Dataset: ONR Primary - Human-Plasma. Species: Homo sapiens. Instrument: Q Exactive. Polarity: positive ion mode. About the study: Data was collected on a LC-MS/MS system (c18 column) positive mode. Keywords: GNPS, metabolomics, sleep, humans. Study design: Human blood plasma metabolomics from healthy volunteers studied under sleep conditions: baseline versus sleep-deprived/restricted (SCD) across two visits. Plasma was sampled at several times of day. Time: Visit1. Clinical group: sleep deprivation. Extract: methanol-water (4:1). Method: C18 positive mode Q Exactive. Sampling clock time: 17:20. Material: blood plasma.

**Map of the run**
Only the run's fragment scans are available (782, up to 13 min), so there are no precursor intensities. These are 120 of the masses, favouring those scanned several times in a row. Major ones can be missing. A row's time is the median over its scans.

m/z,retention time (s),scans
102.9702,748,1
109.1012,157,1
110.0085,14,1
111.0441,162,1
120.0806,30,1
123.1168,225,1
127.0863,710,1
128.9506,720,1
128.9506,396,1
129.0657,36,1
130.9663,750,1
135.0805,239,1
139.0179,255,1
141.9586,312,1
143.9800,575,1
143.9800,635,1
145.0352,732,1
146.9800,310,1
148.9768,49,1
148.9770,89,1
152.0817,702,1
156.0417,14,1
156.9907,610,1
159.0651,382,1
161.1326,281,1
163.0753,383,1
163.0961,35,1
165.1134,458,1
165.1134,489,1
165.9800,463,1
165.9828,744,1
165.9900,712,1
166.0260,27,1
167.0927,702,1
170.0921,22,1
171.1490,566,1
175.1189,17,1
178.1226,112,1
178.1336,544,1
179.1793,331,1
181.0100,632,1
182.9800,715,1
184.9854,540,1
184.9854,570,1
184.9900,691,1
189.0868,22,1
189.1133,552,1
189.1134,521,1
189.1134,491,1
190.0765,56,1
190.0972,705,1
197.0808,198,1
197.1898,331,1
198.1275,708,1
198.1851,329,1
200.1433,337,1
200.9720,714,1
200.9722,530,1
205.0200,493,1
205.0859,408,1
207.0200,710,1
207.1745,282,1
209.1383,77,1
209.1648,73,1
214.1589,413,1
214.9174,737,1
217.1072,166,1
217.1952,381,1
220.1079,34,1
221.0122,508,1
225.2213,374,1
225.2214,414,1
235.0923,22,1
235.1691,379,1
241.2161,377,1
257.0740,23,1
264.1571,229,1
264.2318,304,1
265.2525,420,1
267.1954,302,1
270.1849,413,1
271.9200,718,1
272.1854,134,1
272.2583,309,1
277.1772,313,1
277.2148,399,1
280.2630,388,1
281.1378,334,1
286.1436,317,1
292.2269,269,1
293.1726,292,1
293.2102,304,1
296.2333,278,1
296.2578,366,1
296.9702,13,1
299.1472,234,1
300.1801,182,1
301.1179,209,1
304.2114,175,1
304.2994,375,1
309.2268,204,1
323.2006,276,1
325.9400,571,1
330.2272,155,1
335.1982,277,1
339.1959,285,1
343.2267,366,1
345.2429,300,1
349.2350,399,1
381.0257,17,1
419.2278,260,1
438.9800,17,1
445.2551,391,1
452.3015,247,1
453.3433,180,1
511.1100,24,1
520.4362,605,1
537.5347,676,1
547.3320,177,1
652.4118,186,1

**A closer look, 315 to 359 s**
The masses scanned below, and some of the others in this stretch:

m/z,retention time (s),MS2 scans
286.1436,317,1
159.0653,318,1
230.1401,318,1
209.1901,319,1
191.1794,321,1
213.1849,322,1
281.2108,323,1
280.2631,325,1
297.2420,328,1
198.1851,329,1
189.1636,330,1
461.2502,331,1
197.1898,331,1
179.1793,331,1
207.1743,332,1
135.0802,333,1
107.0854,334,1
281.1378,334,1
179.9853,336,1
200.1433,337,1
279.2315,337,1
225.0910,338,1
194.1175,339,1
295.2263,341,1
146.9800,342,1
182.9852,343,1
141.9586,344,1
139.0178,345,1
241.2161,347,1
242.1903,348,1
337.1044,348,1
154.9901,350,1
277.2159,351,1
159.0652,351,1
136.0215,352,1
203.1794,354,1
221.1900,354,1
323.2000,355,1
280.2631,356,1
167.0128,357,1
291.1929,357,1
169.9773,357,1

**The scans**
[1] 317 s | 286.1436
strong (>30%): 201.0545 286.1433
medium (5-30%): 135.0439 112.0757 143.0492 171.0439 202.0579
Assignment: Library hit: Piperine; C17H19NO3; [M+H]+; N1(C(=O)C=CC=Cc2ccc3c(c2)OCO3)CCCCC1. Belongs to Alkaloids and derivatives.
Assigned peaks:
286.1433 = precursor
201.0545 = C12H9O3+ (*C(=O)C=CC=Cc1ccc2c(c1)OCO2)
171.0439 = C11H7O2+
143.0492 = C10H7O+
135.0439 = C8H7O2+
112.0757 = C6H10NO+ (*C(=O)N1CCCCC1)

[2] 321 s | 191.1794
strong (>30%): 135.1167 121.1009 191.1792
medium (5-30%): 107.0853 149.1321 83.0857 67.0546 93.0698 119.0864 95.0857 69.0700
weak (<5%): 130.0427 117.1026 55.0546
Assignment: Ion formula C14H23+; adduct and structure open. (p = 1.00).
Assigned peaks:
191.1792 = precursor
149.1321 = C11H17+
135.1167 = C10H15+
121.1009 = C9H13+
119.0864 = C9H11+
107.0853 = C8H11+
95.0857 = C7H11+
93.0698 = C7H9+
83.0857 = C6H11+
69.0700 = C5H9+
67.0546 = C5H7+
55.0546 = C4H7+

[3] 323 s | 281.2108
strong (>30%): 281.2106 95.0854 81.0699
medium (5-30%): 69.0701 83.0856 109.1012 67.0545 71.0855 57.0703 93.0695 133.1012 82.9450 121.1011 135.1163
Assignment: Ion formula C17H29O3+; adduct and structure open. (p = 0.99).
Assigned peaks:
281.2106 = precursor
135.1163 = C10H15+
133.1012 = C10H13+
121.1011 = C9H13+
109.1012 = C8H13+
95.0854 = C7H11+
93.0695 = C7H9+
83.0856 = C6H11+
81.0699 = C6H9+
71.0855 = C5H11+
69.0701 = C5H9+
67.0545 = C5H7+
57.0703 = C4H9+

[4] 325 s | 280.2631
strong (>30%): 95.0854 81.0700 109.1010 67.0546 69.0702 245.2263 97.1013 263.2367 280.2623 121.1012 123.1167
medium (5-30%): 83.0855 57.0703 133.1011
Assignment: Ion formula C18H34NO+; adduct and structure open. (p = 1.00). Class: Fatty Acyls.
Assigned peaks:
280.2623 = precursor
263.2367 = C18H31O+
245.2263 = C18H29+
133.1011 = C10H13+
123.1167 = C9H15+
121.1012 = C9H13+
109.1010 = C8H13+
97.1013 = C7H13+
95.0854 = C7H11+
83.0855 = C6H11+
81.0700 = C6H9+
69.0702 = C5H9+
67.0546 = C5H7+
57.0703 = C4H9+

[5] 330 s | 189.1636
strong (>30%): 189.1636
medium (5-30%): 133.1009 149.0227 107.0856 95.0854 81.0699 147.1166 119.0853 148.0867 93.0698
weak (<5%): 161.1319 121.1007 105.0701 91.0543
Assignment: Ion formula C14H21+; adduct and structure open. (p = 1.00).
Assigned peaks:
189.1636 = precursor
161.1319 = C12H17+
147.1166 = C11H15+
133.1009 = C10H13+
121.1007 = C9H13+
119.0853 = C9H11+
107.0856 = C8H11+
105.0701 = C8H9+
95.0854 = C7H11+
93.0698 = C7H9+
91.0543 = C7H7+
81.0699 = C6H9+

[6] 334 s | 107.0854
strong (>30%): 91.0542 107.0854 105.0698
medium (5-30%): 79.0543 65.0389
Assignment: Ion formula C8H11+; adduct and structure open. (p = 1.00).
Assigned peaks:
107.0854 = precursor
91.0542 = C7H7+
79.0543 = C6H7+
65.0389 = C5H5+

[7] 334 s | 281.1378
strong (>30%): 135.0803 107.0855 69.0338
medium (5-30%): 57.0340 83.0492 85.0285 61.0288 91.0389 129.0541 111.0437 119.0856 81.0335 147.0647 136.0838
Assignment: Ion formula C15H21O5+; adduct and structure open. (p = 1.00).
Assigned peaks:
147.0647 = C6H11O4+
135.0803 = C9H11O+
129.0541 = C6H9O3+
119.0856 = C9H11+
111.0437 = C6H7O2+
107.0855 = C8H11+
91.0389 = C3H7O3+
85.0285 = C4H5O2+
83.0492 = C5H7O+
81.0335 = C5H5O+
69.0338 = C4H5O+
61.0288 = C2H5O2+
57.0340 = C3H5O+
Chance of each structure for C15H22O6 [M+H-H2O]+:
Cc1ccc(C2OC(CO)C(O)C(C(O)CO)O2)cc1C, p=27%
Cc1ccc(C2OCC(O)C(C(O)C(O)CO)O2)cc1C, p=9%
Cc1ccc(C2OCC(O)C(C(O)C(O)CO)O2)c(C)c1, p=7%
other, p=57%

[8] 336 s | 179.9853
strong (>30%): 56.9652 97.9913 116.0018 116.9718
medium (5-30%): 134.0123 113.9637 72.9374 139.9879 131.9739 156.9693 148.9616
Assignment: Likely inorganic or metal-containing ion. (p = 0.80)

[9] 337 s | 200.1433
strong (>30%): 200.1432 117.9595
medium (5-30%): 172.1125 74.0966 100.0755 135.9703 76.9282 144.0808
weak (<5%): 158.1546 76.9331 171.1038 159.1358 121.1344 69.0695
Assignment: Ion formula C14H18N+; adduct and structure open. This scan alone may not settle the call.

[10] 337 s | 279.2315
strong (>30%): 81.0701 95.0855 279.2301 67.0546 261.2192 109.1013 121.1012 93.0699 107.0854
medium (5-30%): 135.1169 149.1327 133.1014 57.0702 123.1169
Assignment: Ion formula C18H31O2+; adduct and structure open. (p = 1.00). Class: Fatty Acyls.
Assigned peaks:
279.2301 = precursor
149.1327 = C11H17+
135.1169 = C10H15+
133.1014 = C10H13+
123.1169 = C9H15+
121.1012 = C9H13+
109.1013 = C8H13+
107.0854 = C8H11+
95.0855 = C7H11+
93.0699 = C7H9+
81.0701 = C6H9+
67.0546 = C5H7+
57.0702 = C4H9+

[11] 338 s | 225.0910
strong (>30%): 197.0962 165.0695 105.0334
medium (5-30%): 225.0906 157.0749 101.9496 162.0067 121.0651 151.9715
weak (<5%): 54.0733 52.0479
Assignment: Tentatively methyl 2-hydroxy-2,2-diphenylacetate, COC(=O)C(O)(c1ccccc1)c1ccccc1 (C15H14O3, [M+H-H2O]+). (p = 0.67).
Assigned peaks:
225.0906 = precursor
197.0962 = C14H13O+
165.0695 = C13H9+
121.0651 = C8H9O+
105.0334 = C7H5O+
Chance of each structure for C15H14O3 [M+H-H2O]+:
methyl 2-hydroxy-2,2-diphenylacetate, COC(=O)C(O)(c1ccccc1)c1ccccc1, p=67%
other, p=33%

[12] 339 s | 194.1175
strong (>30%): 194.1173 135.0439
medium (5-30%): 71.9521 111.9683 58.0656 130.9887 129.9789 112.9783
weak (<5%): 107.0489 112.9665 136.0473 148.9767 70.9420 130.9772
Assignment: C11H16NO2+; most likely C11H16NO2 as [M]+. No structure assigned. (p = 0.81).
Assigned peaks:
194.1173 = precursor
135.0439 = C8H7O2+
107.0489 = C7H7O+
58.0656 = C3H8N+
Chance of each structure for C11H16NO2 [M]+:
(4-carboxyphenyl)methyl-trimethylazanium, C[N+](C)(C)Cc1ccc(C(=O)O)cc1, p=48%
(3-carboxyphenyl)methyl-trimethylazanium, C[N+](C)(C)Cc1cccc(C(=O)O)c1, p=3%
other, p=49%

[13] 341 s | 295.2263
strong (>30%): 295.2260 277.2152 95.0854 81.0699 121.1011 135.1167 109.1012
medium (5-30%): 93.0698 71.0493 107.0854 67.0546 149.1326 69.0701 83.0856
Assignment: Ion formula C18H31O3+; adduct and structure open. (p = 1.00).
Assigned peaks:
295.2260 = precursor
277.2152 = C18H29O2+
149.1326 = C11H17+
135.1167 = C10H15+
121.1011 = C9H13+
109.1012 = C8H13+
107.0854 = C8H11+
95.0854 = C7H11+
93.0698 = C7H9+
83.0856 = C6H11+
81.0699 = C6H9+
71.0493 = C4H7O+
69.0701 = C5H9+
67.0546 = C5H7+

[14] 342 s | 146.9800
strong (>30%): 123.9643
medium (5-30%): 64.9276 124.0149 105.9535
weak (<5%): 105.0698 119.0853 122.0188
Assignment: Likely inorganic or metal-containing ion. This scan alone may not settle the call. (p = 0.78)

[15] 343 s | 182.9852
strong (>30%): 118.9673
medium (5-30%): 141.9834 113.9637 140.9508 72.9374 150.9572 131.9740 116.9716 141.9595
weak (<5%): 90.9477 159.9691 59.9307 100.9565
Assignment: Likely inorganic or metal-containing ion. (p = 0.80)

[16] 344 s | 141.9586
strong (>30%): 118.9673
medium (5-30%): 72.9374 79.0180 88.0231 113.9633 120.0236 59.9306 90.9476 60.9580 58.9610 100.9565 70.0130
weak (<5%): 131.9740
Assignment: Likely inorganic or metal-containing ion. (p = 0.80)

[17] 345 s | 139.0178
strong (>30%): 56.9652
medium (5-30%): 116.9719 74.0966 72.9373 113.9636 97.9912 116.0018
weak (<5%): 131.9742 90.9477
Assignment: Likely inorganic or metal-containing ion. (p = 0.80)

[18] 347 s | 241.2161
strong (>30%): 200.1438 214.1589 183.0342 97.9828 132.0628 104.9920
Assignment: Tentative composition C15H29O2+. Some main peaks are unassigned, so the spectrum may be mixed.

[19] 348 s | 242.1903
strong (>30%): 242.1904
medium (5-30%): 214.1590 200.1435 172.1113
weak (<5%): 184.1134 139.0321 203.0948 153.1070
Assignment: Ion formula C17H24N+; adduct and structure open. (p = 0.99).
Assigned peaks:
242.1904 = precursor
214.1590 = C15H20N+
200.1435 = C14H18N+
172.1113 = C12H14N+

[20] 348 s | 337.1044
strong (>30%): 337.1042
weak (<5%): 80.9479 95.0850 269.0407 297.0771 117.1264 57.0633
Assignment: Tentative composition C18H18NaO5+.

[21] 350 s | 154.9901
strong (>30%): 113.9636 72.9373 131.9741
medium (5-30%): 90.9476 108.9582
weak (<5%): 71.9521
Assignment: Likely inorganic or metal-containing ion. (p = 0.80)

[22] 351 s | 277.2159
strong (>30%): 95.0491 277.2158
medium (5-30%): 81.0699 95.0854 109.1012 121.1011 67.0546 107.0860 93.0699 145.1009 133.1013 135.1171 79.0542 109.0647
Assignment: Ion formula C18H29O2+; adduct and structure open. (p = 0.99).
Assigned peaks:
277.2158 = precursor
145.1009 = C11H13+
135.1171 = C10H15+
133.1013 = C10H13+
121.1011 = C9H13+
109.1012 = C8H13+
109.0647 = C7H9O+
107.0860 = C8H11+
95.0854 = C7H11+
95.0491 = C6H7O+
93.0699 = C7H9+
81.0699 = C6H9+
79.0542 = C6H7+
67.0546 = C5H7+

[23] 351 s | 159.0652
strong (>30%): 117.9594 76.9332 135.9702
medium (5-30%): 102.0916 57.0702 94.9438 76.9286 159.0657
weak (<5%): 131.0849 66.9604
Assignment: Likely inorganic or metal-containing ion. (p = 0.80)

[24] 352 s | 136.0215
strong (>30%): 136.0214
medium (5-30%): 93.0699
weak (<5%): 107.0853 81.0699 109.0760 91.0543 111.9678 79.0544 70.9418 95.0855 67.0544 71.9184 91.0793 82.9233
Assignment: Likely inorganic or metal-containing ion. This scan alone may not settle the call. (p = 0.78)

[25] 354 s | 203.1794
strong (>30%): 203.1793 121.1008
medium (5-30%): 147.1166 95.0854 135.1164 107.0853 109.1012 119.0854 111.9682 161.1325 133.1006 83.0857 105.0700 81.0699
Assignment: Ion formula C15H23+; adduct and structure open. (p = 1.00).
Assigned peaks:
203.1793 = precursor
161.1325 = C12H17+
147.1166 = C11H15+
135.1164 = C10H15+
133.1006 = C10H13+
121.1008 = C9H13+
119.0854 = C9H11+
109.1012 = C8H13+
107.0853 = C8H11+
105.0700 = C8H9+
95.0854 = C7H11+
83.0857 = C6H11+
81.0699 = C6H9+

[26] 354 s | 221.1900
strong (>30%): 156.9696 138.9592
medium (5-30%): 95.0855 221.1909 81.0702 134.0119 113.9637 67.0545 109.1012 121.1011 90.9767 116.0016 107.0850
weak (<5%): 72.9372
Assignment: Tentative composition C15H25O+. Some main peaks are unassigned, so the spectrum may be mixed.

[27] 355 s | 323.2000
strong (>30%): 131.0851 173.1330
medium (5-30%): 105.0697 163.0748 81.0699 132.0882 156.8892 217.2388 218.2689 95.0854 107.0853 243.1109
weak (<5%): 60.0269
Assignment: Ion formula C22H27O2+; adduct and structure open. (p = 0.99).
Assigned peaks:
173.1330 = C13H17+
163.0748 = C10H11O2+
131.0851 = C10H11+
107.0853 = C8H11+
105.0697 = C8H9+
95.0854 = C7H11+
81.0699 = C6H9+

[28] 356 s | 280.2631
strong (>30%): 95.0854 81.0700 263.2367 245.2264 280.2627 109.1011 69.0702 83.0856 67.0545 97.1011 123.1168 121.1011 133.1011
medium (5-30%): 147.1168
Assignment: Ion formula C18H34NO+; adduct and structure open. (p = 1.00). Class: Fatty Acyls.
Assigned peaks:
280.2627 = precursor
263.2367 = C18H31O+
245.2264 = C18H29+
147.1168 = C11H15+
133.1011 = C10H13+
123.1168 = C9H15+
121.1011 = C9H13+
109.1011 = C8H13+
97.1011 = C7H13+
95.0854 = C7H11+
83.0856 = C6H11+
81.0700 = C6H9+
69.0702 = C5H9+
67.0545 = C5H7+

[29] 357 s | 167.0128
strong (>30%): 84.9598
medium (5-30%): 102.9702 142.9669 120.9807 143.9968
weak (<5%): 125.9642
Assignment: Likely inorganic or metal-containing ion. (p = 0.80)

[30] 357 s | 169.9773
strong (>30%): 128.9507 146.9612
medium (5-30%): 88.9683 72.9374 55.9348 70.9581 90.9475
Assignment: Likely inorganic or metal-containing ion. (p = 0.80)

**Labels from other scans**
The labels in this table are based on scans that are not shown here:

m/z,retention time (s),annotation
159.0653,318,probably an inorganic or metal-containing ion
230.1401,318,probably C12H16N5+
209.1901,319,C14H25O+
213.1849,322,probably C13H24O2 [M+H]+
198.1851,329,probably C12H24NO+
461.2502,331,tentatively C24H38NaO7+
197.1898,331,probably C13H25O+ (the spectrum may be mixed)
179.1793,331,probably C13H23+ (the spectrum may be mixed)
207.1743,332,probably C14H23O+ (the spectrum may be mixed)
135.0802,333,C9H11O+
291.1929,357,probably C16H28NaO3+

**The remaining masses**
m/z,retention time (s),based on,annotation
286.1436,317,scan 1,"putatively Piperine, C17H19NO3 [M+H]+"
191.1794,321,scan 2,C14H23+
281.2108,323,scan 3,C17H29O3+
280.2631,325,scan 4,C18H34NO+
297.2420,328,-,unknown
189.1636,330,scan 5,C14H21+
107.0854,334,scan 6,C8H11+
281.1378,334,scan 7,C15H21O5+
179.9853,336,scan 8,probably an inorganic or metal-containing ion
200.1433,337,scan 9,probably C14H18N+
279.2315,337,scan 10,C18H31O2+
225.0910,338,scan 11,"tentatively methyl 2-hydroxy-2,2-diphenylacetate, C15H14O3 [M+H-H2O]+"
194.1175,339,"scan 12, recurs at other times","probably C11H16NO2 [M]+ (perhaps background, or a peak's tail)"
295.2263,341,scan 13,C18H31O3+
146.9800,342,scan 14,probably an inorganic or metal-containing ion
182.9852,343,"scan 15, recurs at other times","probably an inorganic or metal-containing ion (perhaps background, or a peak's tail)"
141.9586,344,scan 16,probably an inorganic or metal-containing ion
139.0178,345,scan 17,probably an inorganic or metal-containing ion
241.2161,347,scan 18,tentatively C15H29O2+ (the spectrum may be mixed)
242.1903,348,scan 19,C17H24N+
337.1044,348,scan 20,tentatively C18H18NaO5+
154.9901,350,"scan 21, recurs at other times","probably an inorganic or metal-containing ion (perhaps background, or a peak's tail)"
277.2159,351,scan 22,C18H29O2+
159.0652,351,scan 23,probably an inorganic or metal-containing ion
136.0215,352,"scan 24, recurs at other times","probably an inorganic or metal-containing ion (perhaps background, or a peak's tail)"
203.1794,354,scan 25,C15H23+
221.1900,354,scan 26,tentatively C15H25O+ (the spectrum may be mixed)
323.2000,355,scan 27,C22H27O2+
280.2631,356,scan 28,C18H34NO+
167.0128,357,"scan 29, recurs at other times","probably an inorganic or metal-containing ion (perhaps background, or a peak's tail)"
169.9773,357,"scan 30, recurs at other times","probably an inorganic or metal-containing ion (perhaps background, or a peak's tail)"